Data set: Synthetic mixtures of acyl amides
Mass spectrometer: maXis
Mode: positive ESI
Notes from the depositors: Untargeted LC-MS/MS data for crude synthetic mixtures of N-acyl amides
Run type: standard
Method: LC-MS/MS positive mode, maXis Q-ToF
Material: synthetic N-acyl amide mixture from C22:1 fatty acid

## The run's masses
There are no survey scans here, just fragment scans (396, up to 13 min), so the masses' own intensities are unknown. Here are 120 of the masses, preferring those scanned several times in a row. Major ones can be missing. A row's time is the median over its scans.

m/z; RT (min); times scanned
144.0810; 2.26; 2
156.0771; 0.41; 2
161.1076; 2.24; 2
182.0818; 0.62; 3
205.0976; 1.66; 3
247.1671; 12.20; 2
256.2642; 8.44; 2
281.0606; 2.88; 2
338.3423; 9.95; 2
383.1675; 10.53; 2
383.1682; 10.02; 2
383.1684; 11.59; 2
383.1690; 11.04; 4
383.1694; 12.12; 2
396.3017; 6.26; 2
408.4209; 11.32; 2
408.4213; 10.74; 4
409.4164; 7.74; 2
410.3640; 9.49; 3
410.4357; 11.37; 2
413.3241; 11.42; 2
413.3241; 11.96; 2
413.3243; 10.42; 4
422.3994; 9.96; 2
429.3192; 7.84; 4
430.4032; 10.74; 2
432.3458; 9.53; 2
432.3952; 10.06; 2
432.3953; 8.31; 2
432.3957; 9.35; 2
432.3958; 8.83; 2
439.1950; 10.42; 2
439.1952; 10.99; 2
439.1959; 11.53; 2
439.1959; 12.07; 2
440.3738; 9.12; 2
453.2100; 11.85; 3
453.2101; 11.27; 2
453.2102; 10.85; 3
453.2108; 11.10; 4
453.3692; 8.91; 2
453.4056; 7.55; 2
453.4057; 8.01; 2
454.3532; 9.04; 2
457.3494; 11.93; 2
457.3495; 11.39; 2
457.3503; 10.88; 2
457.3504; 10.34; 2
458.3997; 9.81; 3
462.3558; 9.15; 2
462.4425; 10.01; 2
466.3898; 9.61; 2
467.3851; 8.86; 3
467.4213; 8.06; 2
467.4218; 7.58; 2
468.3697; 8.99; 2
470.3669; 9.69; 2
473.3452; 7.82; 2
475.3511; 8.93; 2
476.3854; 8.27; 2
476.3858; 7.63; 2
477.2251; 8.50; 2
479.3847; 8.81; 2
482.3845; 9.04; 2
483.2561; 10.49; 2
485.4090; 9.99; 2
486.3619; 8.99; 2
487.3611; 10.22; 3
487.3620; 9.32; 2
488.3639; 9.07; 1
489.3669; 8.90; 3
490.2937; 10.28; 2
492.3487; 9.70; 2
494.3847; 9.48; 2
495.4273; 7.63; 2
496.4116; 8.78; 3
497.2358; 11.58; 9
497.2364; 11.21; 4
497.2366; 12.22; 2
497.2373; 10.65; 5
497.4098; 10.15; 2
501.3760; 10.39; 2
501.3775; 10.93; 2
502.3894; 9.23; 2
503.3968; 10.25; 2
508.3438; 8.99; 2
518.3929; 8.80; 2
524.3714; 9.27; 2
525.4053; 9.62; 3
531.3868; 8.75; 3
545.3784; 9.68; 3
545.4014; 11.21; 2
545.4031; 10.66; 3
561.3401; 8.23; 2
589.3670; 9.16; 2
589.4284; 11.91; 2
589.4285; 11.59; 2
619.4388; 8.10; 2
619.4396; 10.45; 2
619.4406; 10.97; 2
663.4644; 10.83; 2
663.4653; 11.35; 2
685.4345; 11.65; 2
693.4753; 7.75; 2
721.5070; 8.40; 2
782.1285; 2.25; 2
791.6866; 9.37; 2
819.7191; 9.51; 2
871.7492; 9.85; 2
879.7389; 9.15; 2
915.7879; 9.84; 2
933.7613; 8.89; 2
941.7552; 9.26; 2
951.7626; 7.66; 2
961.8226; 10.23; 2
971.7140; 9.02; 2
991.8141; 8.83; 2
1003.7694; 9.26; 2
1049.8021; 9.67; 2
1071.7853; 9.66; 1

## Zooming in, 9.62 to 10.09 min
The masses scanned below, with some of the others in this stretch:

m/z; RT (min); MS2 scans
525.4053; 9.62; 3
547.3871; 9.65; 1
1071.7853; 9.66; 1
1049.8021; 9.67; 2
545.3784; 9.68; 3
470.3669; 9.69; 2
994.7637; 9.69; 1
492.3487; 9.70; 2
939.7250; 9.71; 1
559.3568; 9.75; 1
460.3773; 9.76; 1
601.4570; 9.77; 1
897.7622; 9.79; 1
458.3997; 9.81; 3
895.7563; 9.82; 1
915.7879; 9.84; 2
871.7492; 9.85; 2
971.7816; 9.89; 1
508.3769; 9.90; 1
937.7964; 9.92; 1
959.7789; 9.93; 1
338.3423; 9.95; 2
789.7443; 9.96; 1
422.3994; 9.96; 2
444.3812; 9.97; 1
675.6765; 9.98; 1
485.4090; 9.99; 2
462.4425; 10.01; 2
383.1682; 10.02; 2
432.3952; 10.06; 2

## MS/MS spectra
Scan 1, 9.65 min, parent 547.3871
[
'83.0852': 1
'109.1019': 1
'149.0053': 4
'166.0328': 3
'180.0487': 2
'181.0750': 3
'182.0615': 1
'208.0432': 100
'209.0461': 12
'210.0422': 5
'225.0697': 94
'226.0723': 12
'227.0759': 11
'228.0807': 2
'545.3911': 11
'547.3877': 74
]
Composition C33H52N2NaO3+; not identified further. This ion alone may not settle the call.

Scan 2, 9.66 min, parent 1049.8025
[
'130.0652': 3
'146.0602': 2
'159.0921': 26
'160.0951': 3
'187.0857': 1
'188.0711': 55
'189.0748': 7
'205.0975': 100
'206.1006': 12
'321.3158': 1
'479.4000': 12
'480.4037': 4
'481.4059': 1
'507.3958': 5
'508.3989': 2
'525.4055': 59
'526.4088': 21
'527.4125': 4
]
Likely formula C33H52N2O3 ([2M+H]+, ion C66H105N4O6+). Estimated probability 0.87. Class: Carboxylic acids and derivatives. This ion alone may not settle the call.
Annotated peaks:
m/z 159.0921 C10H11N2+
m/z 188.0711 C11H10NO2+
m/z 205.0975 C11H13N2O2+
m/z 479.4000 C32H51N2O+
m/z 507.3958 C33H51N2O2+

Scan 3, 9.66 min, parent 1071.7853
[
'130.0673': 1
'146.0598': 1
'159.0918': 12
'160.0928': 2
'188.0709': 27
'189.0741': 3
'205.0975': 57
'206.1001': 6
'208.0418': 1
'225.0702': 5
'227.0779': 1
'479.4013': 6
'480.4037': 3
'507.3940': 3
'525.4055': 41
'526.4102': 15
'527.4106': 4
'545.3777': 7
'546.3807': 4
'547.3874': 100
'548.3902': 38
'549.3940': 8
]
Elutes with scan 2, and together they fit one molecule, C33H52N2O3, as [2M+H]+ there and [2M+Na]+ here. The ion is then C66H104N4NaO6+.

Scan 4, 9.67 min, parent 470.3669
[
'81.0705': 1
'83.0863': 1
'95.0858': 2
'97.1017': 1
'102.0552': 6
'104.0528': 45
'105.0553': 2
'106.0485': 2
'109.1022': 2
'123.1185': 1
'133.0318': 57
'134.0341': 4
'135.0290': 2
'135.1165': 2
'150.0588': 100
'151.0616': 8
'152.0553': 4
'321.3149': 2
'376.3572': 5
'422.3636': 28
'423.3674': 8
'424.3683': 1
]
Lipid FA 22:1 amide of methionine (C27H51NO3S, [M+H]+), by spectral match.
Annotated peaks:
m/z 81.0705 C6H9+
m/z 83.0863 C6H11+
m/z 95.0858 C7H11+
m/z 97.1017 C7H13+
m/z 102.0552 C4H8NO2+
m/z 104.0528 C4H10NS+
m/z 109.1022 C8H13+
m/z 133.0318 C5H9O2S+
m/z 135.1165 C10H15+
m/z 150.0588 C5H12NO2S+
m/z 321.3149 C22H41O+
m/z 376.3572 C25H46NO+ (loss of C2H6O2S)
m/z 422.3636 C26H48NO3+ (loss of CH4S)

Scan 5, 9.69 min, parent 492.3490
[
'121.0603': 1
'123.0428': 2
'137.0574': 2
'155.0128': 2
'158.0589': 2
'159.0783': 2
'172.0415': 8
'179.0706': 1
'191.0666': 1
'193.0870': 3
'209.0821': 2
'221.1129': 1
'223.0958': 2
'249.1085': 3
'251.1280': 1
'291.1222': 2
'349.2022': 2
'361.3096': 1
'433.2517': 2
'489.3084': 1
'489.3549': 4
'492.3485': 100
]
Elutes with scan 4, and the two masses fit one molecule, C27H51NO3S, as [M+H]+ there and [M+Na]+ here. The ion is then C27H51NNaO3S+.

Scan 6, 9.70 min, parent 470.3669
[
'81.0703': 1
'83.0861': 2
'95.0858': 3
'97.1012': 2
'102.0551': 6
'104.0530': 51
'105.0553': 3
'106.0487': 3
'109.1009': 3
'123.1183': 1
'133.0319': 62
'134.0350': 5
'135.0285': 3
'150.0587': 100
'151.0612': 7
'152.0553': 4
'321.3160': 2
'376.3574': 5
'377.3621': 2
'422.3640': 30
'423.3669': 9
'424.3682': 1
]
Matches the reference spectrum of FA 22:1 amide of methionine: C27H51NO3S, ion [M+H]+.
Annotated peaks:
m/z 81.0703 C6H9+
m/z 83.0861 C6H11+
m/z 95.0858 C7H11+
m/z 97.1012 C7H13+
m/z 102.0551 C4H8NO2+
m/z 104.0530 C4H10NS+
m/z 109.1009 C8H13+
m/z 133.0319 C5H9O2S+
m/z 150.0587 C5H12NO2S+
m/z 321.3160 C22H41O+
m/z 376.3574 C25H46NO+ (loss of C2H6O2S)
m/z 422.3640 C26H48NO3+ (loss of CH4S)

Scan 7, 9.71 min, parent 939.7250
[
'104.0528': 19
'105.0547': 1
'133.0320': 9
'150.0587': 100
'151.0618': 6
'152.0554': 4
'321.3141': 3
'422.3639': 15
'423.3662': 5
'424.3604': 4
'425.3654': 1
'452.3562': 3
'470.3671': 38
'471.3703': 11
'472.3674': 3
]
Comes out with scan 4, and together they fit one molecule, C27H51NO3S, as [M+H]+ there and [2M+H]+ here. That would make the ion C54H103N2O6S2+.
Annotated peaks:
m/z 104.0528 C4H10NS+
m/z 133.0320 C5H9O2S+
m/z 150.0587 C5H12NO2S+
m/z 152.0554 C4H10NO5+
m/z 422.3639 C26H48NO3+
m/z 424.3604 C26H50NOS+
m/z 470.3671 C27H52NO3S+

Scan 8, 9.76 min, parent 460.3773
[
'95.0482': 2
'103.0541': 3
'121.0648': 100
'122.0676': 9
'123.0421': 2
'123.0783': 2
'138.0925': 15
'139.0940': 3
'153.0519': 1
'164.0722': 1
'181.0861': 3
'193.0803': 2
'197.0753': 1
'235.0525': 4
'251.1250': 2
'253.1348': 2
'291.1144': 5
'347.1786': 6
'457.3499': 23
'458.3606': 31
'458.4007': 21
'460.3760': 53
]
A weak lead: FA 24:1 amide of alanine, C27H51NO3, [M+Na]+. This ion alone may not settle the call. Estimated probability 0.69.
Annotated peaks:
m/z 121.0648 C8H9O+
m/z 138.0925 C8H12NO+
m/z 460.3760 precursor

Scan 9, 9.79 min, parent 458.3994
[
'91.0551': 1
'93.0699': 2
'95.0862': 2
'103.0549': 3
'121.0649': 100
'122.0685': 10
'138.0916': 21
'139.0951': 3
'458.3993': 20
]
Composition C30H52NO2+; not identified further. Estimated probability 0.99. Class: Phenols.
Annotated peaks:
m/z 121.0649 C8H9O+
m/z 138.0916 C8H12NO+
m/z 458.3993 precursor

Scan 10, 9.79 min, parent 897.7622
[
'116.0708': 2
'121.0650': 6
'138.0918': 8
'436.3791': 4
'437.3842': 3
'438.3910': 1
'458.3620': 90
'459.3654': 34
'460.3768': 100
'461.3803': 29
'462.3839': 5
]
Comes out with scan 8, and together they fit one molecule, C27H51NO3, as [M+Na]+ there and [2M+Na]+ here. A weak lead: FA 24:1 amide of alanine, C27H51NO3, [2M+Na]+. This ion alone may not settle the call. Estimated probability 0.63.
Annotated peaks:
m/z 121.0650 C8H9O+
m/z 138.0918 C8H12NO+
m/z 436.3791 C27H50NO3+
m/z 460.3768 C27H51NNaO3+

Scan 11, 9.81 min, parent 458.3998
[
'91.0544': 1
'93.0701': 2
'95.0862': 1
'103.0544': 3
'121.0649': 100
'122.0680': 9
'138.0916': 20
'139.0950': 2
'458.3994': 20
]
Composition C30H52NO2+; not identified further. Estimated probability 0.99.
Annotated peaks:
m/z 121.0649 C8H9O+
m/z 138.0916 C8H12NO+
m/z 458.3994 precursor

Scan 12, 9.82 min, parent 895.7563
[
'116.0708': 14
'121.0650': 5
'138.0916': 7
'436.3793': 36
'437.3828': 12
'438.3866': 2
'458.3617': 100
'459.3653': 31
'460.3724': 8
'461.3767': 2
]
Low-mass fragments fit 138.0916 C8H12NO+, 116.0708 C5H10NO2+.

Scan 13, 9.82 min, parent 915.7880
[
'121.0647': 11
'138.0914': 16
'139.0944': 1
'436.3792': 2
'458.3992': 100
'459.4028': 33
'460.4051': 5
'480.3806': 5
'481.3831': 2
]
Tentative composition C60H103N2O4+. This ion alone may not settle the call. Estimated probability 0.56.
Annotated peaks:
m/z 121.0647 C8H9O+
m/z 138.0914 C8H12NO+
m/z 458.3992 C30H52NO2+

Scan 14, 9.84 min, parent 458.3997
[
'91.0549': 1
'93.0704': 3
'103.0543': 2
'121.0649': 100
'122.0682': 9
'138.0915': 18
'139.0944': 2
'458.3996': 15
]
Composition C30H52NO2+; not identified further. Estimated probability 0.99. Class: Phenols.
Annotated peaks:
m/z 121.0649 C8H9O+
m/z 138.0915 C8H12NO+
m/z 458.3996 precursor

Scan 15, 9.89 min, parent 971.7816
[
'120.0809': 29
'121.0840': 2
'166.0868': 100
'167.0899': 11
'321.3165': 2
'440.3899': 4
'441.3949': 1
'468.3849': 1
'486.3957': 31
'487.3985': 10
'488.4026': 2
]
Tentative composition C62H103N2O6+. This ion alone may not settle the call. Estimated probability 0.63.
Annotated peaks:
m/z 120.0809 C8H10N+
m/z 166.0868 C9H12NO2+
m/z 486.3957 C31H52NO3+

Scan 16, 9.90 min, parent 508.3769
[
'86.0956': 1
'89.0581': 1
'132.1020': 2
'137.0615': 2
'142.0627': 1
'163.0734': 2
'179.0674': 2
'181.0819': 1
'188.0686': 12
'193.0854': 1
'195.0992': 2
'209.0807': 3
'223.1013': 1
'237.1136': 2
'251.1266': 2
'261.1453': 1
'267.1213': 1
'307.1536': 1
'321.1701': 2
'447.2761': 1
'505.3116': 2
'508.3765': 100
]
Likely formula C31H51NO3 ([M+Na]+, ion C31H51NNaO3+). This ion alone may not settle the call. Estimated probability 0.90.
Annotated peaks:
m/z 86.0956 C5H12N+
m/z 132.1020 C6H14NO2+
m/z 142.0627 C8H9NNa+
m/z 163.0734 C8H12NaO2+
m/z 179.0674 C8H12NaO3+
m/z 188.0686 C9H11NNaO2+
m/z 193.0854 C11H13O3+
m/z 195.0992 C9H16NaO3+
m/z 209.0807 C12H12NNaO+•
m/z 237.1136 C14H16NNaO+•
m/z 508.3765 precursor

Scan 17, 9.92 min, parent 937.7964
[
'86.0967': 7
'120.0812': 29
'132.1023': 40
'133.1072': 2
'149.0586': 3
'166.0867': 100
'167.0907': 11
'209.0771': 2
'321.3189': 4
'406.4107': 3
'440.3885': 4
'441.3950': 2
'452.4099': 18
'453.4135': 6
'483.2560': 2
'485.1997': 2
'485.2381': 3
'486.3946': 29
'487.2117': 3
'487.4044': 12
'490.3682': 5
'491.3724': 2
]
Low-mass fragments fit 132.1023 C6H14NO2+, 120.0812 C8H10N+, 86.0967 C5H12N+. Commonly read as 120.0812 (phenylalanine immonium), though other structures fit.

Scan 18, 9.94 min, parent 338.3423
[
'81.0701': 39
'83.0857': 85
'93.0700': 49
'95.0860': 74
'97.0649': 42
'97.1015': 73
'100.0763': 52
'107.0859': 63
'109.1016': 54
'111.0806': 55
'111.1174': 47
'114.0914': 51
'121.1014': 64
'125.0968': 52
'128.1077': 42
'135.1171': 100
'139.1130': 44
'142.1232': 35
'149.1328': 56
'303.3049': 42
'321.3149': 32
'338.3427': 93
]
Composition C22H44NO+; not identified further. Estimated probability 1.00.
Annotated peaks:
m/z 81.0701 C6H9+
m/z 83.0857 C6H11+
m/z 93.0700 C7H9+
m/z 95.0860 C7H11+
m/z 97.0649 C6H9O+
m/z 97.1015 C7H13+
m/z 100.0763 C5H10NO+
m/z 107.0859 C8H11+
m/z 109.1016 C8H13+
m/z 111.0806 C7H11O+
m/z 111.1174 C8H15+
m/z 114.0914 C6H12NO+
m/z 121.1014 C9H13+
m/z 125.0968 C8H13O+
m/z 128.1077 C7H14NO+
m/z 135.1171 C10H15+
m/z 142.1232 C8H16NO+
m/z 149.1328 C11H17+
m/z 303.3049 C22H39+ (loss of H2O + NH3)
m/z 321.3149 C22H41O+ (loss of NH3)
m/z 338.3427 precursor

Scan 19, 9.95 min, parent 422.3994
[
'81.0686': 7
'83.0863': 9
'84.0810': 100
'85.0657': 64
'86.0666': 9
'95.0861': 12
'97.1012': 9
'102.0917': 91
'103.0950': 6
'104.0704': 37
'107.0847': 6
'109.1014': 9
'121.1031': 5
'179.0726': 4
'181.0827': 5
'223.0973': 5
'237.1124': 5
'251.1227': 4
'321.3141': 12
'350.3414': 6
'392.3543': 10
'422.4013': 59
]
Composition C27H52NO2+; not identified further. Estimated probability 0.91.
Annotated peaks:
m/z 83.0863 C6H11+
m/z 84.0810 C5H10N+
m/z 85.0657 C5H9O+
m/z 95.0861 C7H11+
m/z 97.1012 C7H13+
m/z 102.0917 C5H12NO+
m/z 104.0704 C4H10NO2+
m/z 109.1014 C8H13+
m/z 350.3414 C23H44NO+ (loss of C4H8O)
m/z 392.3543 C25H46NO2+ (loss of C2H6)
m/z 422.4013 precursor

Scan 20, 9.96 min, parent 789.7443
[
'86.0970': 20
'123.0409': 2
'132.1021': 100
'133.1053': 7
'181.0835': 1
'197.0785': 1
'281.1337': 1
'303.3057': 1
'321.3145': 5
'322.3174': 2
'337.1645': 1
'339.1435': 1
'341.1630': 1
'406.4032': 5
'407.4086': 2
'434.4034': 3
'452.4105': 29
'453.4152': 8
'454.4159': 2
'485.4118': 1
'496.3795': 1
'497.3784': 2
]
Low-mass fragments fit 132.1021 C6H14NO2+, 86.0970 C5H12N+. Commonly read as 86.0970 (leucine or isoleucine immonium), though other structures fit.

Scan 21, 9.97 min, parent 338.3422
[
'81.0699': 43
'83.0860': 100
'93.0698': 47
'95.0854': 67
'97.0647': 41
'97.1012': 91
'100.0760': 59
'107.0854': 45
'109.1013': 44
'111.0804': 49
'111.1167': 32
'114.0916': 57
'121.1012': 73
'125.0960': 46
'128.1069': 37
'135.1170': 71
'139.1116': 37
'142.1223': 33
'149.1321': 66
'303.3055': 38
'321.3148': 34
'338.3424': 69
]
Composition C22H44NO+; not identified further. Estimated probability 1.00. Class: Fatty Acyls.
Annotated peaks:
m/z 81.0699 C6H9+
m/z 83.0860 C6H11+
m/z 93.0698 C7H9+
m/z 95.0854 C7H11+
m/z 97.0647 C6H9O+
m/z 97.1012 C7H13+
m/z 100.0760 C5H10NO+
m/z 107.0854 C8H11+
m/z 109.1013 C8H13+
m/z 111.0804 C7H11O+
m/z 111.1167 C8H15+
m/z 114.0916 C6H12NO+
m/z 121.1012 C9H13+
m/z 125.0960 C8H13O+
m/z 128.1069 C7H14NO+
m/z 135.1170 C10H15+
m/z 139.1116 C9H15O+
m/z 142.1223 C8H16NO+
m/z 149.1321 C11H17+
m/z 303.3055 C22H39+ (loss of H2O + NH3)
m/z 321.3148 C22H41O+ (loss of NH3)
m/z 338.3424 precursor

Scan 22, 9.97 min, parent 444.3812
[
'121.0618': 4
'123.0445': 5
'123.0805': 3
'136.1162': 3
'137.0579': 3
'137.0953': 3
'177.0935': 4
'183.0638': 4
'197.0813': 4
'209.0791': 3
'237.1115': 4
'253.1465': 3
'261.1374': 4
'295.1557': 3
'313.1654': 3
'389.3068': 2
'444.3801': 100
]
Tentative composition C27H51NNaO2+. This ion alone may not settle the call.

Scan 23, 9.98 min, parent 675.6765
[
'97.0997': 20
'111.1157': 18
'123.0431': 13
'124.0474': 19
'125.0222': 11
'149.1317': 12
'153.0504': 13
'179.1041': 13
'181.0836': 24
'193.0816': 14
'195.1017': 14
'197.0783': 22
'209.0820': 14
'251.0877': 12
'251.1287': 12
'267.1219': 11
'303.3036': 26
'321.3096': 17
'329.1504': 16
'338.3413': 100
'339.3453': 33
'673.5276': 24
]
Tentative composition C44H87N2O2+.

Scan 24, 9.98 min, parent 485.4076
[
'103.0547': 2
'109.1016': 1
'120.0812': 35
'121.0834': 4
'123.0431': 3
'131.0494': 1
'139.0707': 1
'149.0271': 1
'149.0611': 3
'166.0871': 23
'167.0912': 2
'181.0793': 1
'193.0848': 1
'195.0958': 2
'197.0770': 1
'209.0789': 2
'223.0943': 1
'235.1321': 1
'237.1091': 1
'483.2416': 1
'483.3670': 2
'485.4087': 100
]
Low-mass fragments fit 166.0871 C9H12NO2+, 120.0812 C8H10N+. Commonly read as 120.0812 (phenylalanine immonium), though other structures fit. Formula candidates: C26H53N4O4+ 0.10.

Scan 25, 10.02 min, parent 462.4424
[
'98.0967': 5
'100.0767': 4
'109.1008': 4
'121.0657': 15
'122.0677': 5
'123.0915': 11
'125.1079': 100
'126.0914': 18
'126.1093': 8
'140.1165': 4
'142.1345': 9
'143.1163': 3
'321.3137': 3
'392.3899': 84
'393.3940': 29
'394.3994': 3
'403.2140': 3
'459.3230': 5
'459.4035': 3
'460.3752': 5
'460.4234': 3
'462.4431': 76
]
Formula candidates: C29H56N3O+ 0.60. If right, neutral C29H55N3O, [M+H]+. Under C29H56N3O+: peaks explained: 392.3899 C26H50NO+, 142.1345 C7H16N3+, 126.0914 C7H12NO+, 125.1079 C7H13N2+, 123.0915 C7H11N2+, 121.0657 C8H9O+, 100.0767 C5H10NO+, 98.0967 C6H12N+.

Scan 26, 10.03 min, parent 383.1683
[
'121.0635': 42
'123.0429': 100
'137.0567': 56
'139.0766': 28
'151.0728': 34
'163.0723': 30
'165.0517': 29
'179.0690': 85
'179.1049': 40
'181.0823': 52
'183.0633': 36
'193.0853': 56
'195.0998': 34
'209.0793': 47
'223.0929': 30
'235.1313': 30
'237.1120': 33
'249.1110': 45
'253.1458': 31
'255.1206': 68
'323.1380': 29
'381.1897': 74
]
Likely formula C17H28O8 ([M+Na]+, ion C17H28NaO8+). Estimated probability 0.85.
Annotated peaks:
m/z 121.0635 C6H10NaO+
m/z 137.0567 C6H10NaO2+
m/z 151.0728 C7H12NaO2+
m/z 163.0723 C8H12NaO2+
m/z 165.0517 C7H10NaO3+
m/z 179.0690 C8H12NaO3+
m/z 179.1049 C9H16NaO2+
m/z 183.0633 C7H12NaO4+
m/z 193.0853 C11H13O3+
m/z 195.0998 C9H16NaO3+
m/z 209.0793 C9H14NaO4+
m/z 235.1313 C12H20NaO3+
m/z 237.1120 C13H17O4+
m/z 249.1110 C12H18NaO4+
m/z 255.1206 C11H20NaO5+

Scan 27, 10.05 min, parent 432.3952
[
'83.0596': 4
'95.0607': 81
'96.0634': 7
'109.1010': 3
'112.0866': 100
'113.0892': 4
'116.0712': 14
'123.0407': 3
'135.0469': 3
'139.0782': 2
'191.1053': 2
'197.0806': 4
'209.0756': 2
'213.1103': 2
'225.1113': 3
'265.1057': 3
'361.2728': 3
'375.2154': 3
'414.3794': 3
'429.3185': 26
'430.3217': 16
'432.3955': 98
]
Low-mass fragments fit 116.0712 C5H10NO2+, 112.0866 C5H10N3+, 95.0607 C5H7N2+. Formula candidates: C27H50N3O+ 0.29. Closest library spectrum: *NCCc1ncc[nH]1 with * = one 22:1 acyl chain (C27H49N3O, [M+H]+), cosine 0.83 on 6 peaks; too weak to name it.

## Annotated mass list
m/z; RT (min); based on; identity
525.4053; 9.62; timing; probably [M+H]+ of the molecule that gives 1049.8021 (C33H52N2O3)
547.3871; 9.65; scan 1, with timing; probably [M+Na]+ of the molecule that gives 1049.8021 (C33H52N2O3)
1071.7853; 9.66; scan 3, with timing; probably [2M+Na]+ of the molecule that gives 1049.8021 (C33H52N2O3)
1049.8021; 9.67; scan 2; probably C33H52N2O3 [2M+H]+
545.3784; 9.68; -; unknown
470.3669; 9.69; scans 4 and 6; putatively FA 22:1 amide of methionine, C27H51NO3S [M+H]+
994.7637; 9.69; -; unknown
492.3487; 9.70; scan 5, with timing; probably [M+Na]+ of the molecule that gives 470.3669 (putatively FA 22:1 amide of methionine)
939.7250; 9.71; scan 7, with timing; probably [2M+H]+ of the molecule that gives 470.3669 (putatively FA 22:1 amide of methionine)
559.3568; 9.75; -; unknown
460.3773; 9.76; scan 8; tentatively FA 24:1 amide of alanine, C27H51NO3 [M+Na]+
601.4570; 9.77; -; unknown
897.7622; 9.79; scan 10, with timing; probably [2M+Na]+ of the molecule that gives 460.3773 (tentatively FA 24:1 amide of alanine)
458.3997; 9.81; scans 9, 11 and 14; C30H52NO2+
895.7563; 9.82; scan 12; unknown
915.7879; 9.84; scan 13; tentatively C60H103N2O4+
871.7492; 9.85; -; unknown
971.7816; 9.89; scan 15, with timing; probably [2M+H]+ of the molecule that gives 508.3769 (C31H51NO3)
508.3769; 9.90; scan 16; probably C31H51NO3 [M+Na]+
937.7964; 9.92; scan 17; unknown
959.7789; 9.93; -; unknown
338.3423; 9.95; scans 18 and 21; C22H44NO+
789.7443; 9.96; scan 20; unknown
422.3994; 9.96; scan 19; C27H52NO2+
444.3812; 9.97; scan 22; tentatively C27H51NNaO2+
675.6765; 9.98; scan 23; tentatively C44H87N2O2+
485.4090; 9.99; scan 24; unknown
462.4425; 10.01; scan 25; unknown
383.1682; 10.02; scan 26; probably C17H28O8 [M+Na]+
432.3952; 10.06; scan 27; unknown

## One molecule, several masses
- At 9.67 min, 4 masses probably come from one molecule, C33H52N2O3: 1049.8021 [2M+H]+, 525.4053 [M+H]+, 547.3871 [M+Na]+ and 1071.7853 [2M+Na]+.
- At 9.69 min, 3 masses probably come from one molecule, putatively FA 22:1 amide of methionine (C27H51NO3S): 470.3669 [M+H]+, 492.3487 [M+Na]+ and 939.7250 [2M+H]+.
- At 9.76 min, 2 masses probably come from one molecule, tentatively FA 24:1 amide of alanine (C27H51NO3): 460.3773 [M+Na]+ and 897.7622 [2M+Na]+.
- At 9.90 min, 2 masses probably come from one molecule, C31H51NO3: 508.3769 [M+Na]+ and 971.7816 [2M+H]+.